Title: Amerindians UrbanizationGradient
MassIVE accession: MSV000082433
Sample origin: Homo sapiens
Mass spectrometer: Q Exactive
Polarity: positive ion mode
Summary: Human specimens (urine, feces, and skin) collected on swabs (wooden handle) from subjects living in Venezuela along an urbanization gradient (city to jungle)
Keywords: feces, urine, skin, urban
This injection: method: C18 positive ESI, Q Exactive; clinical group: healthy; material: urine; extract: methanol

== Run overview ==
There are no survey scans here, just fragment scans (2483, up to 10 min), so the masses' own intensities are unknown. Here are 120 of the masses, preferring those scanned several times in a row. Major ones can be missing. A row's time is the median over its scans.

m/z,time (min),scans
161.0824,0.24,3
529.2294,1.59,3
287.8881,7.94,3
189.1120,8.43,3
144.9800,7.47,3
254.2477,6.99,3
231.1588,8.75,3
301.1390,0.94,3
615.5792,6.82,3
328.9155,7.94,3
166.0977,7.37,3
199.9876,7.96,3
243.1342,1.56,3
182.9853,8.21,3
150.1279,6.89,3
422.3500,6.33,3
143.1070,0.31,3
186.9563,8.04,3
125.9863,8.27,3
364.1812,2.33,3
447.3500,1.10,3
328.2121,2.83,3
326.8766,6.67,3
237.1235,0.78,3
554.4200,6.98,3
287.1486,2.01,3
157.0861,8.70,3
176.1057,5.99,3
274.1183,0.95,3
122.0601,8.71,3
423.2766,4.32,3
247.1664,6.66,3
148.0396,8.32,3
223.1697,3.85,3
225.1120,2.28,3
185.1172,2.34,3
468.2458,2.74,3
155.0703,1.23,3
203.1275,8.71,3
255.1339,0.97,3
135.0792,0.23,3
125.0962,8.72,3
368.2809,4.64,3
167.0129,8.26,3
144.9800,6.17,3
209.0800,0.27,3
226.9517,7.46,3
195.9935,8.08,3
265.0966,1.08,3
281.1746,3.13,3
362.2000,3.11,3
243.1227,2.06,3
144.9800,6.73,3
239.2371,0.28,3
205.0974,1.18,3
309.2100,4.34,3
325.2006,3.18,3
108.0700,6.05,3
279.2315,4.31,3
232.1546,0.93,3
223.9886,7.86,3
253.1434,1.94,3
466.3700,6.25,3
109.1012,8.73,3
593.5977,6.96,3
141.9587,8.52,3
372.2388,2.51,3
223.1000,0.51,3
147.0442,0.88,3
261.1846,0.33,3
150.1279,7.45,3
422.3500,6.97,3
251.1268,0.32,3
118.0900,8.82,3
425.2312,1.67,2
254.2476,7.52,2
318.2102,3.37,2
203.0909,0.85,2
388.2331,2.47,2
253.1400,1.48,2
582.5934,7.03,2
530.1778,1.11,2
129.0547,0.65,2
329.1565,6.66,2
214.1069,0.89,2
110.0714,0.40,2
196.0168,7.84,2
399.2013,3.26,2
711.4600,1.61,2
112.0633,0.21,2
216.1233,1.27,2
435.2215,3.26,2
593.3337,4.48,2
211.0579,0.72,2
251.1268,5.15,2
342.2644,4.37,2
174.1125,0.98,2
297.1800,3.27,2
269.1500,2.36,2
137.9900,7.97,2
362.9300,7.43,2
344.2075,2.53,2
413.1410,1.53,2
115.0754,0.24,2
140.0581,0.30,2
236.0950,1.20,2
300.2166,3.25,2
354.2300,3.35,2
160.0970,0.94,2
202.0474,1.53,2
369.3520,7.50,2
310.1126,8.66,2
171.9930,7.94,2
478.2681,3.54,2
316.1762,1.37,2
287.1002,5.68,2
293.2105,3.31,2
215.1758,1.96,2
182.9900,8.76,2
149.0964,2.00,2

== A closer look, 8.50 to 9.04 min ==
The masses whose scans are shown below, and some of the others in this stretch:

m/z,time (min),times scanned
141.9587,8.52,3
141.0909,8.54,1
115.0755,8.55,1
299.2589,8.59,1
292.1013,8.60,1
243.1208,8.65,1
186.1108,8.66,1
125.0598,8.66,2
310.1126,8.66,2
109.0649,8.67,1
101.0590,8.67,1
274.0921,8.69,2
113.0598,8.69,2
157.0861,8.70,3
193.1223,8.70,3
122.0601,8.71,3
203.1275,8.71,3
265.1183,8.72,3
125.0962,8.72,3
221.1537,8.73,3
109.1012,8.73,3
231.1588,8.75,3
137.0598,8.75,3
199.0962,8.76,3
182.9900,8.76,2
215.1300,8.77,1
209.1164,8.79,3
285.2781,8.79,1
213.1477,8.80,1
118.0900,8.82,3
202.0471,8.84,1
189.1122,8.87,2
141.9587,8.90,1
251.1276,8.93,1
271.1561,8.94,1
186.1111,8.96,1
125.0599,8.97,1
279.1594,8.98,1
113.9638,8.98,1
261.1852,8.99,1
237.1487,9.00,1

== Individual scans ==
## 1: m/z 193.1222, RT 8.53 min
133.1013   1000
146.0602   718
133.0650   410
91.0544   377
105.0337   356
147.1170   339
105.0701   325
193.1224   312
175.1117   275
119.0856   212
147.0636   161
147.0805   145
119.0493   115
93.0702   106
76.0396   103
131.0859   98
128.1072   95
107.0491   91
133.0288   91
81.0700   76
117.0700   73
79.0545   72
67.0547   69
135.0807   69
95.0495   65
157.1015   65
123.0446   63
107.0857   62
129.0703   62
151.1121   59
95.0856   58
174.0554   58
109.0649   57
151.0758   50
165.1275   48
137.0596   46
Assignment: Ion formula C12H17O2+; adduct and structure open. (p = 1.00).
Assigned peaks: 193.1224 precursor; 175.1117 C12H15O+ loss of H2O; 165.1275 C11H17O+ loss of CO; 157.1015 C12H13+ loss of 2 H2O; 151.1121 C10H15O+ loss of C2H2O; 151.0758 C9H11O2+ loss of C3H6; 147.1170 C11H15+ loss of CH2O2; 147.0805 C10H11O+ loss of C2H6O; 137.0596 C8H9O2+ loss of C4H8; 135.0807 C9H11O+ loss of C3H6O; 133.0650 C9H9O+ loss of C3H8O; 131.0859 C10H11+ loss of C2H6O2; 129.0703 C10H9+; 123.0446 C7H7O2+ loss of C5H10; 119.0856 C9H11+ loss of C3H6O2; 119.0493 C8H7O+ loss of C4H10O; 117.0700 C9H9+ loss of C3H8O2; 109.0649 C7H9O+ loss of C5H8O; 107.0857 C8H11+ loss of C4H6O2; 107.0491 C7H7O+ loss of C5H10O; 105.0701 C8H9+ loss of C4H8O2; 105.0337 C7H5O+ loss of C5H12O; 95.0856 C7H11+ loss of C5H6O2; 95.0495 C6H7O+ loss of C6H10O; 93.0702 C7H9+; 91.0544 C7H7+; 81.0700 C6H9+; 79.0545 C6H7+; 67.0547 C5H7+
Candidates, with the chance of each: Jasmonic acid, CCC=CCC1C(=O)CCC1CC(=O)O as [M+H-H2O]+: 0.27; CC1(C)C2CC=C(C=CC(=O)O)C1C2 as [M+H]+: 0.08; something else: 0.65

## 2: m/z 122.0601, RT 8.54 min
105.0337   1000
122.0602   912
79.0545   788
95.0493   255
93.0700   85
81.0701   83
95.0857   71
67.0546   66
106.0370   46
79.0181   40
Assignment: Ion formula C7H8NO+; adduct and structure open. (p = 1.00). Likely class: Benzene and substituted derivatives.
Assigned peaks: 122.0602 precursor; 105.0337 C7H5O+ loss of NH3; 95.0493 C6H7O+ loss of HCN; 79.0545 C6H7+ loss of HNCO; 79.0181 C5H3O+ loss of C2H5N; 67.0546 C5H7+ loss of C2HNO

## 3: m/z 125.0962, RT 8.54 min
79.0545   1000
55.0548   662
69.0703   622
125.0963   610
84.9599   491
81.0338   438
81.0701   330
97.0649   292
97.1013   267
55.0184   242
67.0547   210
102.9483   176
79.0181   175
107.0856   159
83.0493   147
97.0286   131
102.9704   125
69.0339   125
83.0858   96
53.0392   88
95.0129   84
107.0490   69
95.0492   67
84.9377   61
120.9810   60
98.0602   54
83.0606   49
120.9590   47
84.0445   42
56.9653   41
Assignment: Ion formula C8H13O+; adduct and structure open. (p = 1.00).
Assigned peaks: 125.0963 precursor; 107.0856 C8H11+ loss of H2O; 97.1013 C7H13+ loss of CO; 97.0649 C6H9O+ loss of C2H4; 95.0492 C6H7O+ loss of C2H6; 83.0858 C6H11+ loss of C2H2O; 83.0493 C5H7O+ loss of C3H6; 81.0701 C6H9+ loss of C2H4O; 81.0338 C5H5O+ loss of C3H8; 79.0545 C6H7+ loss of C2H6O; 69.0703 C5H9+ loss of C3H4O; 69.0339 C4H5O+ loss of C4H8; 67.0547 C5H7+ loss of C3H6O; 55.0548 C4H7+ loss of C4H6O; 55.0184 C3H3O+ loss of C5H10; 53.0392 C4H5+ loss of C4H8O

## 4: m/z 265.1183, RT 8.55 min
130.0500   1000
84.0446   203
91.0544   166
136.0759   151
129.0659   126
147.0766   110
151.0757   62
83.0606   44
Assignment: [M+H]+ of Phenylacetylglutamine (C13H16N2O4); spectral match. NC(=O)CCC(NC(=O)Cc1ccccc1)C(=O)O Regioisomers cannot be ruled out by MS2.
Assigned peaks: 147.0766 C5H11N2O3+ (*NC(CCC(N)=O)C(=O)O); 136.0759 C8H10NO+ (*NC(=O)Cc1ccccc1); 130.0500 C5H8NO3+ (*C(CCC(N)=O)C(=O)O); 129.0659 C5H9N2O2+; 91.0544 C7H7+ benzyl/tropylium; 84.0446 C4H6NO+; 83.0606 C4H7N2+

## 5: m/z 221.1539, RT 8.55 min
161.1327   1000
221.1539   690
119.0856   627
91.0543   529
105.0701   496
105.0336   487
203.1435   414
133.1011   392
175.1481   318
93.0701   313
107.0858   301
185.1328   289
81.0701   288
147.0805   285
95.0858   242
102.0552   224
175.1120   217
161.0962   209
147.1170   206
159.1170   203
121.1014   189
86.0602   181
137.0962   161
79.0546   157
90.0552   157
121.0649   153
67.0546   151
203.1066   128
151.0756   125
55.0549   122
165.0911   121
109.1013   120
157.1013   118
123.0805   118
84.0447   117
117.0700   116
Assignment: Ion formula C14H21O2+; adduct and structure open. (p = 1.00).
Assigned peaks: 221.1539 precursor; 203.1435 C14H19O+ loss of H2O; 185.1328 C14H17+ loss of 2 H2O; 175.1481 C13H19+ loss of CH2O2; 175.1120 C12H15O+ loss of C2H6O; 165.0911 C10H13O2+ loss of C4H8; 161.1327 C12H17+ loss of C2H4O2; 161.0962 C11H13O+ loss of C3H8O; 159.1170 C12H15+ loss of C2H6O2; 157.1013 C12H13+; 151.0756 C9H11O2+ loss of C5H10; 147.1170 C11H15+ loss of C3H6O2; 147.0805 C10H11O+ loss of C4H10O; 137.0962 C9H13O+ loss of C5H8O; 123.0805 C8H11O+ loss of C6H10O; 121.0649 C8H9O+; 119.0856 C9H11+; 117.0700 C9H9+; 109.1013 C8H13+; 107.0858 C8H11+; 105.0701 C8H9+; 105.0336 C7H5O+; 95.0858 C7H11+; 93.0701 C7H9+; 91.0543 C7H7+; 81.0701 C6H9+; 79.0546 C6H7+; 67.0546 C5H7+; 55.0549 C4H7+

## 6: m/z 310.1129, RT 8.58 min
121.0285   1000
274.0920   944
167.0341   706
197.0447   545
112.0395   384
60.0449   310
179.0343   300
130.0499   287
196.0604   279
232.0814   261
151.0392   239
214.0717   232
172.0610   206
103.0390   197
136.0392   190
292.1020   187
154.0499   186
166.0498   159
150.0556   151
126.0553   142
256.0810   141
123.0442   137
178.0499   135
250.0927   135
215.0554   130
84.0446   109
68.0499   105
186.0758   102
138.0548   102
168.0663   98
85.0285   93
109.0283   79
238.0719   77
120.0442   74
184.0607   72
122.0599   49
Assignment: N-acetylneuraminate, C11H19NO9, [M+H]+, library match (level 2). SMILES CC(=O)NC1C(O)CC(O)(C(=O)O)OC1C(O)C(O)CO The isomer Aceneuramic acid (CC(=O)NC(C(O)CC(=O)C(=O)O)C(O)C(O)C(O)CO) fits about as well.
Assigned peaks: 292.1020 C11H18NO8+ loss of H2O; 274.0920 C11H16NO7+ loss of 2 H2O; 256.0810 C11H14NO6+ loss of 3 H2O; 250.0927 C9H16NO7+ loss of C2H4O2; 238.0719 C11H12NO5+; 232.0814 C9H14NO6+ loss of C2H6O3; 215.0554 C9H11O6+; 214.0717 C9H12NO5+; 197.0447 C9H9O5+; 196.0604 C9H10NO4+; 186.0758 C8H12NO4+; 184.0607 C8H10NO4+; 179.0343 C9H7O4+; 178.0499 C9H8NO3+; 172.0610 C7H10NO4+; 168.0663 C8H10NO3+; 167.0341 C8H7O4+; 166.0498 C8H8NO3+; 154.0499 C7H8NO3+; 151.0392 C8H7O3+; 150.0556 C8H8NO2+; 138.0548 C7H8NO2+; 136.0392 C7H6NO2+; 130.0499 C5H8NO3+; 126.0553 C6H8NO2+; 123.0442 C7H7O2+; 122.0599 C7H8NO+; 121.0285 C7H5O2+; 120.0442 C7H6NO+; 112.0395 C5H6NO2+; 109.0283 C6H5O2+; 103.0390 C4H7O3+; 85.0285 C4H5O2+; 84.0446 C4H6NO+; 68.0499 C4H6N+; 60.0449 C2H6NO+

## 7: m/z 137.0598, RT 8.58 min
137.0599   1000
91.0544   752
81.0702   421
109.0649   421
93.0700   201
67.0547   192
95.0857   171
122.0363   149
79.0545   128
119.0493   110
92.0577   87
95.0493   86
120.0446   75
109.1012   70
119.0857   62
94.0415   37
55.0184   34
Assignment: Ion formula C8H9O2+; adduct and structure open. Possibly formed in the source. (p = 1.00).
Assigned peaks: 137.0599 precursor; 122.0363 C7H6O2+•; 119.0493 C8H7O+ loss of H2O; 109.0649 C7H9O+ loss of CO; 95.0493 C6H7O+ loss of C2H2O; 93.0700 C7H9+ loss of CO2; 91.0544 C7H7+ loss of CH2O2; 81.0702 C6H9+ loss of C2O2; 79.0545 C6H7+ loss of C2H2O2; 67.0547 C5H7+ loss of C3H2O2; 55.0184 C3H3O+ loss of C5H6O

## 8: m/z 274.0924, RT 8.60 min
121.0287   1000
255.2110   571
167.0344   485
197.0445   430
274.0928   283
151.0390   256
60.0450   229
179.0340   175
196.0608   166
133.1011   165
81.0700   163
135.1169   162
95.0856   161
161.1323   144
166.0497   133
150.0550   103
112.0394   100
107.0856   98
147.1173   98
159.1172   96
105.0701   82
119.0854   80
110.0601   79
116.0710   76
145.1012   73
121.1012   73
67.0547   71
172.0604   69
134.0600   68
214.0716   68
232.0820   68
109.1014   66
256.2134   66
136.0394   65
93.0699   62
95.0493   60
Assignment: Elutes with scan 6, and the two masses fit one molecule, C11H19NO9, as [M+H]+ there and [M+H-2H2O]+ here. The ion is then C11H16NO7+.
Assigned peaks: 274.0928 precursor; 232.0820 C9H14NO6+ loss of C2H2O; 214.0716 C9H12NO5+ loss of C2H4O2; 197.0445 C9H9O5+ loss of C2H7NO2; 196.0608 C9H10NO4+ loss of C2H6O3; 179.0340 C9H7O4+; 172.0604 C7H10NO4+; 167.0344 C8H7O4+; 166.0497 C8H8NO3+; 151.0390 C8H7O3+; 150.0550 C8H8NO2+; 136.0394 C7H6NO2+; 134.0600 C8H8NO+; 121.0287 C7H5O2+; 119.0854 C9H11+; 116.0710 C5H10NO2+; 112.0394 C5H6NO2+; 110.0601 C6H8NO+; 109.1014 C8H13+; 107.0856 C8H11+; 105.0701 C8H9+; 95.0856 C7H11+; 95.0493 C6H7O+; 93.0699 C7H9+; 81.0700 C6H9+; 67.0547 C5H7+; 60.0450 C2H6NO+
Candidates for C11H17NO8 [M+H-H2O]+, with the chance of each: 5-N-Acetyl-2-deoxy-2,3-didehydro-neuraminic acid, CC(=O)NC1C(O)C=C(C(=O)O)OC1C(O)C(O)CO: 0.18; something else: 0.82

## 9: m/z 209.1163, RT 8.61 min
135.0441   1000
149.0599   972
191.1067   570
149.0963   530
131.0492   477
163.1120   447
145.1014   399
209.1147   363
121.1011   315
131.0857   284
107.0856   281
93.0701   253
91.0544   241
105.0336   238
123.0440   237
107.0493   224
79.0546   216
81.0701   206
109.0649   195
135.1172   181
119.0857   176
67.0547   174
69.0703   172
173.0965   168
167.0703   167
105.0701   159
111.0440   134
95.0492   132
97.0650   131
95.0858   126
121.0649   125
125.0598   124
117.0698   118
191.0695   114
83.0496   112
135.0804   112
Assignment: Ion formula C12H17O3+; adduct and structure open. (p = 0.91).
Assigned peaks: 191.1067 C12H15O2+ loss of H2O; 173.0965 C12H13O+ loss of 2 H2O; 167.0703 C9H11O3+ loss of C3H6; 163.1120 C11H15O+ loss of CH2O2; 149.0963 C10H13O+ loss of C2H4O2; 149.0599 C9H9O2+ loss of C3H8O; 145.1014 C11H13+ loss of CH2O2 + H2O; 135.1172 C10H15+ loss of C2H2O3; 135.0804 C9H11O+ loss of C3H6O2; 135.0441 C8H7O2+ loss of C4H10O; 131.0857 C10H11+ loss of C2H6O3; 131.0492 C9H7O+; 125.0598 C7H9O2+ loss of C5H8O; 123.0440 C7H7O2+ loss of C5H10O; 121.0649 C8H9O+ loss of C4H8O2; 119.0857 C9H11+ loss of C3H6O3; 117.0698 C9H9+ loss of C3H8O3; 111.0440 C6H7O2+ loss of C6H10O; 109.0649 C7H9O+; 107.0856 C8H11+; 107.0493 C7H7O+; 105.0701 C8H9+; 105.0336 C7H5O+; 97.0650 C6H9O+; 95.0858 C7H11+; 95.0492 C6H7O+; 93.0701 C7H9+; 91.0544 C7H7+; 83.0496 C5H7O+; 81.0701 C6H9+; 79.0546 C6H7+; 69.0703 C5H9+; 67.0547 C5H7+

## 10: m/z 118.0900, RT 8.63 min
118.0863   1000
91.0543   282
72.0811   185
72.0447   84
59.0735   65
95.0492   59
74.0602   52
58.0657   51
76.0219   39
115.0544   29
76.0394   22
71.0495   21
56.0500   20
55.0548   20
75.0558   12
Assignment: No formula scored well. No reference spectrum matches.

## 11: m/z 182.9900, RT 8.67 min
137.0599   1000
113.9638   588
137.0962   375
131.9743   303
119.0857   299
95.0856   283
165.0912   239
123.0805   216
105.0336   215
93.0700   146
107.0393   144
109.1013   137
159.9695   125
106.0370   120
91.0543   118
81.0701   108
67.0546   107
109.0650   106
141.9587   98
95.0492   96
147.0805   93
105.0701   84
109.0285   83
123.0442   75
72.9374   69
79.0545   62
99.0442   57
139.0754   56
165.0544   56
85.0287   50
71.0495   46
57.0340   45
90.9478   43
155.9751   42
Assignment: Reads as inorganic or metal-containing ion. This scan alone may not settle the call. (p = 0.78)

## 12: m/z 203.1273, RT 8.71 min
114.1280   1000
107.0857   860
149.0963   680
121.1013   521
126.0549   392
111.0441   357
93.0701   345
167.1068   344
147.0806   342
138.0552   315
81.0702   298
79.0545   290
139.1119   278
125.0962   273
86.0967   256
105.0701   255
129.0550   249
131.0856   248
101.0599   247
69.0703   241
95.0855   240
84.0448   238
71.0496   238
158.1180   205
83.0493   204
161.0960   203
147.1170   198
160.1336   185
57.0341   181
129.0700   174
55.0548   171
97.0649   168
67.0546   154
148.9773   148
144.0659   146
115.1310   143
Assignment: Losses from the precursor: 2 H2O to 167.1068, 3 H2O to 149.0963, CH2O2 + H2O to 139.1119. Small ions: 144.0659 C6H10NO3+, 95.0855 C7H11+, 86.0967 C5H12N+, 81.0702 C6H9+, 71.0496 C4H7O+, 69.0703 C5H9+, 67.0546 C5H7+, 57.0341 C3H5O+, 55.0548 C4H7+. Commonly read as 86.0967 (leucine or isoleucine immonium), though other structures fit. No formula scored well. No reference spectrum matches.

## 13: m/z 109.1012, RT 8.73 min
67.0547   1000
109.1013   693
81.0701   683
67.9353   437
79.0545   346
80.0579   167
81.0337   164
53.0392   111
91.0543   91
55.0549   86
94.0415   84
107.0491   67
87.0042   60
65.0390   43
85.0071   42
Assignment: Ion formula C8H13+; adduct and structure open. This scan alone may not settle the call. (p = 0.96).
Assigned peaks: 109.1013 precursor; 81.0701 C6H9+ loss of C2H4; 79.0545 C6H7+ loss of C2H6; 67.0547 C5H7+ loss of C3H6; 65.0390 C5H5+ loss of C3H8; 55.0549 C4H7+ loss of C4H6; 53.0392 C4H5+ loss of C4H8
Candidates for C8H12 [M+H]+, with the chance of each: 4-Vinylcyclohexene, C=CC1CC=CCC1: 0.05; 1,3-Octadiene, C1=CCCCCC=C1: 0.04; something else: 0.91

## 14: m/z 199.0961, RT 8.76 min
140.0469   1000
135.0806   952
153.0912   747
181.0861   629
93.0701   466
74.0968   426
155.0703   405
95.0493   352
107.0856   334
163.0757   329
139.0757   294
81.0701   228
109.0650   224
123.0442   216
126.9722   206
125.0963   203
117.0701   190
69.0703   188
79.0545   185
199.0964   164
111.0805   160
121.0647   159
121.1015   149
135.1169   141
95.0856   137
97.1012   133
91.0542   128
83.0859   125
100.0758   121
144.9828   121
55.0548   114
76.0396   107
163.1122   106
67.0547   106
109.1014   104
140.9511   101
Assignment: Ion C10H15O4+, likely [M+H]+ of C10H14O4; structure open. (p = 0.80).
Assigned peaks: 199.0964 precursor; 181.0861 C10H13O3+ loss of H2O; 163.0757 C10H11O2+ loss of 2 H2O; 155.0703 C8H11O3+ loss of C2H4O; 153.0912 C9H13O2+ loss of CH2O2; 140.0469 C7H8O3+•; 139.0757 C8H11O2+ loss of C2H4O2; 135.0806 C9H11O+ loss of CH2O2 + H2O; 125.0963 C8H13O+ loss of C2H2O3; 123.0442 C7H7O2+ loss of C3H8O2; 121.0647 C8H9O+ loss of C2H6O3; 117.0701 C9H9+; 111.0805 C7H11O+ loss of C3H4O3; 109.1014 C8H13+ loss of C2H2O4; 109.0650 C7H9O+ loss of C3H6O3; 107.0856 C8H11+ loss of C2H4O4; 97.1012 C7H13+; 95.0856 C7H11+; 95.0493 C6H7O+; 93.0701 C7H9+; 91.0542 C7H7+; 83.0859 C6H11+; 81.0701 C6H9+; 79.0545 C6H7+; 69.0703 C5H9+; 67.0547 C5H7+; 55.0548 C4H7+

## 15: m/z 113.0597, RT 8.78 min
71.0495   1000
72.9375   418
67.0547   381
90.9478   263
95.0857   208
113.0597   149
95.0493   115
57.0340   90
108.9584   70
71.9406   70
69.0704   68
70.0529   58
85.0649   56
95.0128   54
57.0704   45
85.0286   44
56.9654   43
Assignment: Ion C6H9O2+, likely [M+H]+ of C6H8O2; structure open. (p = 0.86).
Assigned peaks: 113.0597 precursor; 95.0493 C6H7O+ loss of H2O; 85.0649 C5H9O+ loss of CO; 85.0286 C4H5O2+ loss of C2H4; 71.0495 C4H7O+ loss of C2H2O; 69.0704 C5H9+ loss of CO2; 67.0547 C5H7+ loss of CH2O2; 57.0704 C4H9+ loss of C2O2; 57.0340 C3H5O+ loss of C3H4O

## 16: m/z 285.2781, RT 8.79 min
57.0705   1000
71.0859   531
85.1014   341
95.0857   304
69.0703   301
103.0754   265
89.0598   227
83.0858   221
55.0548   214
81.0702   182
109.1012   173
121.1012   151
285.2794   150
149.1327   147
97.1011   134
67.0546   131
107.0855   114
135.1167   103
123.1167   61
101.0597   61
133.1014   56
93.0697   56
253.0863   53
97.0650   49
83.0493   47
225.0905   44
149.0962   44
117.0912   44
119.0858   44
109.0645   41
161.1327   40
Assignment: [M+H]+ of C18H36O2; probably stearic acid, CCCCCCCCCCCCCCCCCC(=O)O or a near isomer. (p = 0.81).
Assigned peaks: 285.2794 precursor; 149.1327 C11H17+; 135.1167 C10H15+; 123.1167 C9H15+; 117.0912 C6H13O2+; 109.1012 C8H13+; 107.0855 C8H11+; 103.0754 C5H11O2+; 101.0597 C5H9O2+; 97.1011 C7H13+; 97.0650 C6H9O+; 95.0857 C7H11+; 93.0697 C7H9+; 85.1014 C6H13+; 83.0858 C6H11+; 83.0493 C5H7O+; 81.0702 C6H9+; 71.0859 C5H11+; 69.0703 C5H9+; 67.0546 C5H7+; 57.0705 C4H9+; 55.0548 C4H7+
Candidates for C18H36O2 [M+H]+, with the chance of each: stearic acid, CCCCCCCCCCCCCCCCCC(=O)O: 0.25; ethyl hexadecanoate, CCCCCCCCCCCCCCCC(=O)OCC: 0.06; something else: 0.69

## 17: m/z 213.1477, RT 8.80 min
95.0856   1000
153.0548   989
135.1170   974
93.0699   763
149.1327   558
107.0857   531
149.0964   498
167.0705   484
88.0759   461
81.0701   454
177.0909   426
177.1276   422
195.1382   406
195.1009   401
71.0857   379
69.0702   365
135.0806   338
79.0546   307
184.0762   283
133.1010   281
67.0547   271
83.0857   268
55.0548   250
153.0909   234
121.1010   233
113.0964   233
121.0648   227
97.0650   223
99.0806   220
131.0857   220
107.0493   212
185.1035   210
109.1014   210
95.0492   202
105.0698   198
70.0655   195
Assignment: Losses from the precursor: H2O to 195.1382, 2 H2O to 177.1276, CH2O2 + H2O to 149.1327. Small ions: 149.1327 C11H17+, 135.1170 C10H15+, 109.1014 C8H13+, 107.0857 C8H11+, 95.0856 C7H11+, 93.0699 C7H9+, 83.0857 C6H11+, 81.0701 C6H9+, 79.0546 C6H7+, 71.0857 C5H11+, 69.0702 C5H9+, 67.0547 C5H7+, 55.0548 C4H7+. No formula scored well. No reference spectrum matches.

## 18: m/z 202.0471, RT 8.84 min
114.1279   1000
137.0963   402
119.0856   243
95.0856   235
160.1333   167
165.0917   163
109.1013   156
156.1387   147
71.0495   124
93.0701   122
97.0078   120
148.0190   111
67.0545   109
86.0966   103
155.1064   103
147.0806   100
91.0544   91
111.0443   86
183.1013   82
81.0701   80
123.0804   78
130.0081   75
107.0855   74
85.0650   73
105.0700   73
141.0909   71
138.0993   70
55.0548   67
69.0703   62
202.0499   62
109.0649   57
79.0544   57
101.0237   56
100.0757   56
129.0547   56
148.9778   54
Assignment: Small ions: 105.0700 C8H9+, 101.0237 C4H5O3+, 93.0701 C7H9+, 91.0544 C7H7+, 79.0544 C6H7+, 71.0495 C4H7O+, 67.0545 C5H7+, 55.0548 C4H7+. No formula scored well. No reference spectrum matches.

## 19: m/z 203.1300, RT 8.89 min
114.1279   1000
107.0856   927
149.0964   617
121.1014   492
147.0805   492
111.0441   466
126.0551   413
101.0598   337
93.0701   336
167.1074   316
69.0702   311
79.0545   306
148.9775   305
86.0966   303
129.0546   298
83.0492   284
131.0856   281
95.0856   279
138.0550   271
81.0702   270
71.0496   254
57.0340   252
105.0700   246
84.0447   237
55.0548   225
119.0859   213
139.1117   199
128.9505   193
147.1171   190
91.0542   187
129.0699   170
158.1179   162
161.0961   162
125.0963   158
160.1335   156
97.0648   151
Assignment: Small ions: 147.1171 C11H15+, 131.0856 C10H11+, 129.0699 C10H9+, 114.1279 C7H16N+, 95.0856 C7H11+, 86.0966 C5H12N+, 81.0702 C6H9+, 71.0496 C4H7O+, 69.0702 C5H9+, 57.0340 C3H5O+, 55.0548 C4H7+. Commonly read as 86.0966 (leucine or isoleucine immonium), though other structures fit. No formula scored well. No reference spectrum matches.

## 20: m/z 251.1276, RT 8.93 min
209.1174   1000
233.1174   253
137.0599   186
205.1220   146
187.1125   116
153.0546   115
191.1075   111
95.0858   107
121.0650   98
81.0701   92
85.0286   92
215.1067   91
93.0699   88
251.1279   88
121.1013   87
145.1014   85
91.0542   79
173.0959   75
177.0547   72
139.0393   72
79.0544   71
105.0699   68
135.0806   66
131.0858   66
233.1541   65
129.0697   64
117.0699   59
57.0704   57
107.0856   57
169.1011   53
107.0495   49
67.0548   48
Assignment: Likely magnesium adduct ion: MgC14H17N3+. (p = 0.52)

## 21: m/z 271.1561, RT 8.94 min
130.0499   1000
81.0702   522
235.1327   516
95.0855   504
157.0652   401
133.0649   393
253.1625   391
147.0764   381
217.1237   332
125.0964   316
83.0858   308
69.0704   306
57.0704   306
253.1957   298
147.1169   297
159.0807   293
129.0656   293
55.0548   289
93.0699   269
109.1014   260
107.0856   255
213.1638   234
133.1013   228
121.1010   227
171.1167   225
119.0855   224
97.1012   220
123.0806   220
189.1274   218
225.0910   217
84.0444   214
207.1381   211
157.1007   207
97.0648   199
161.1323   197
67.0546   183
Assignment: Best ion formula, uncertain: C14H23O5+. The call may need more than this one scan. (p = 0.55).
Assigned peaks: 235.1327 C14H19O3+ loss of 2 H2O; 217.1237 C14H17O2+ loss of 3 H2O; 207.1381 C13H19O2+ loss of CH2O2 + H2O; 189.1274 C13H17O+; 171.1167 C13H15+; 161.1323 C12H17+; 159.0807 C11H11O+; 157.1007 C12H13+; 157.0652 C11H9O+; 147.1169 C11H15+; 133.0649 C9H9O+; 125.0964 C8H13O+; 123.0806 C8H11O+; 119.0855 C9H11+; 109.1014 C8H13+; 107.0856 C8H11+; 97.1012 C7H13+; 97.0648 C6H9O+; 95.0855 C7H11+; 93.0699 C7H9+; 83.0858 C6H11+; 81.0702 C6H9+; 69.0704 C5H9+; 67.0546 C5H7+; 57.0704 C4H9+; 55.0548 C4H7+

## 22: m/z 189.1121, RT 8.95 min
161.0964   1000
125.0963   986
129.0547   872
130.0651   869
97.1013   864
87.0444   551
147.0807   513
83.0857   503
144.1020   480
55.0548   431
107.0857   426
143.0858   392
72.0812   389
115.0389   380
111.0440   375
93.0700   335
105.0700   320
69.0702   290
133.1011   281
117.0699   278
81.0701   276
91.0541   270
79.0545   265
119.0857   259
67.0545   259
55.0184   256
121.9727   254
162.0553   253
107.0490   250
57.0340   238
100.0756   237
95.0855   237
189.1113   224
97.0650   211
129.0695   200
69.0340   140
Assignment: Ion C9H17O4+, likely [M+H]+ of C9H16O4; structure open. (p = 0.79).
Assigned peaks: 189.1113 precursor; 129.0547 C6H9O3+ loss of C3H8O; 125.0963 C8H13O+ loss of CH2O2 + H2O; 117.0699 C9H9+; 115.0389 C5H7O3+ loss of C4H10O; 111.0440 C6H7O2+; 107.0857 C8H11+; 107.0490 C7H7O+; 105.0700 C8H9+; 97.1013 C7H13+ loss of C2H4O4; 97.0650 C6H9O+ loss of C3H8O3; 95.0855 C7H11+ loss of C2H6O4; 93.0700 C7H9+; 91.0541 C7H7+; 87.0444 C4H7O2+; 83.0857 C6H11+; 81.0701 C6H9+; 79.0545 C6H7+; 69.0702 C5H9+; 69.0340 C4H5O+; 67.0545 C5H7+; 57.0340 C3H5O+; 55.0548 C4H7+; 55.0184 C3H3O+

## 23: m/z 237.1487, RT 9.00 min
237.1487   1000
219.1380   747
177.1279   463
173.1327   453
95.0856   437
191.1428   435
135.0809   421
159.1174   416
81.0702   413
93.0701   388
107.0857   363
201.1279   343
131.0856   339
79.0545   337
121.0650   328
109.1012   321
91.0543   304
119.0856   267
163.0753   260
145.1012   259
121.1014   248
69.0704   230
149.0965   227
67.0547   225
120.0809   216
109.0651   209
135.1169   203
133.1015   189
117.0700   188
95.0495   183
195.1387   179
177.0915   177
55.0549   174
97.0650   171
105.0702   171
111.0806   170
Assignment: Losses from the precursor: H2O to 219.1380, CH2O2 to 191.1428, C2H4O2 to 177.1279, CH2O2 + H2O to 173.1327. Small ions: 173.1327 C13H17+, 159.1174 C12H15+, 145.1012 C11H13+, 135.1169 C10H15+, 131.0856 C10H11+, 119.0856 C9H11+, 117.0700 C9H9+, 109.1012 C8H13+, 107.0857 C8H11+, 105.0702 C8H9+, 95.0856 C7H11+, 93.0701 C7H9+, 91.0543 C7H7+, 81.0702 C6H9+, 79.0545 C6H7+, 69.0704 C5H9+, 67.0547 C5H7+, 55.0549 C4H7+. Commonly read as 91.0543 (benzyl or tropylium), though other structures fit. No formula scored well. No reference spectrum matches.

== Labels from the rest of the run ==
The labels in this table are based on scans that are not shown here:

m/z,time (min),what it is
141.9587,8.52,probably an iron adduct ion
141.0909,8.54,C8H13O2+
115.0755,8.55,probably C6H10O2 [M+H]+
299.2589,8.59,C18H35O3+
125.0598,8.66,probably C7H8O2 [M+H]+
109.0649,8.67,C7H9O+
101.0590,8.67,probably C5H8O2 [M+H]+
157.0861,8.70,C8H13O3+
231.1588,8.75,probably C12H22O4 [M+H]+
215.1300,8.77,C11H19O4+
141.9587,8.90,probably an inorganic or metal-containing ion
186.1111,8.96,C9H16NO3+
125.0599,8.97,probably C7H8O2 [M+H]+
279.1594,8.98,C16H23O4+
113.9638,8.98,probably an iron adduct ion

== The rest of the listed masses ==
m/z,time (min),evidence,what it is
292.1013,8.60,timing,probably [M+H-H2O]+ of the molecule that gives 310.1126 (putatively N-acetylneuraminate or an isomer)
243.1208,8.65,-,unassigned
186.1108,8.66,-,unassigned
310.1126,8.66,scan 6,"putatively N-acetylneuraminate or an isomer, C11H19NO9 [M+H]+"
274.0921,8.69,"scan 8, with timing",probably [M+H-2H2O]+ of the molecule that gives 310.1126 (putatively N-acetylneuraminate or an isomer)
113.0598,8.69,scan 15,probably C6H8O2 [M+H]+
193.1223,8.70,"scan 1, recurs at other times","C12H17O2+ (perhaps background, or a peak's tail)"
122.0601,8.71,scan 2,C7H8NO+
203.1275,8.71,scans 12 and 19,unassigned
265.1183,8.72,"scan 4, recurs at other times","putatively Phenylacetylglutamine, C13H16N2O4 [M+H]+ (perhaps background, or a peak's tail)"
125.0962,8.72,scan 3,C8H13O+
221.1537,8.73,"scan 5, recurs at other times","C14H21O2+ (perhaps background, or a peak's tail)"
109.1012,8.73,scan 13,probably C8H13+
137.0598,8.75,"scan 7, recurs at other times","C8H9O2+ (perhaps background, or a peak's tail)"
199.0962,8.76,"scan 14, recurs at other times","probably C10H14O4 [M+H]+ (perhaps background, or a peak's tail)"
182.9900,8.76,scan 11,probably an inorganic or metal-containing ion
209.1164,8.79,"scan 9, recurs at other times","C12H17O3+ (perhaps background, or a peak's tail)"
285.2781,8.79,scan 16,"likely stearic acid or an isomer, C18H36O2 [M+H]+"
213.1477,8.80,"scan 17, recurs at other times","unassigned (perhaps background, or a peak's tail)"
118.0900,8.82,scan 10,unassigned
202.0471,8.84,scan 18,unassigned
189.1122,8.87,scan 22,probably C9H16O4 [M+H]+
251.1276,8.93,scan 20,probably a magnesium adduct ion
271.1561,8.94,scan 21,tentatively C14H23O5+
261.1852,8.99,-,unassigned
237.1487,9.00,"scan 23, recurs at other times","unassigned (perhaps background, or a peak's tail)"

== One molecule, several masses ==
- At 8.66 min, 3 masses probably come from one molecule, putatively N-acetylneuraminate or an isomer (C11H19NO9): 310.1126 [M+H]+, 292.1013 [M+H-H2O]+ and 274.0921 [M+H-2H2O]+.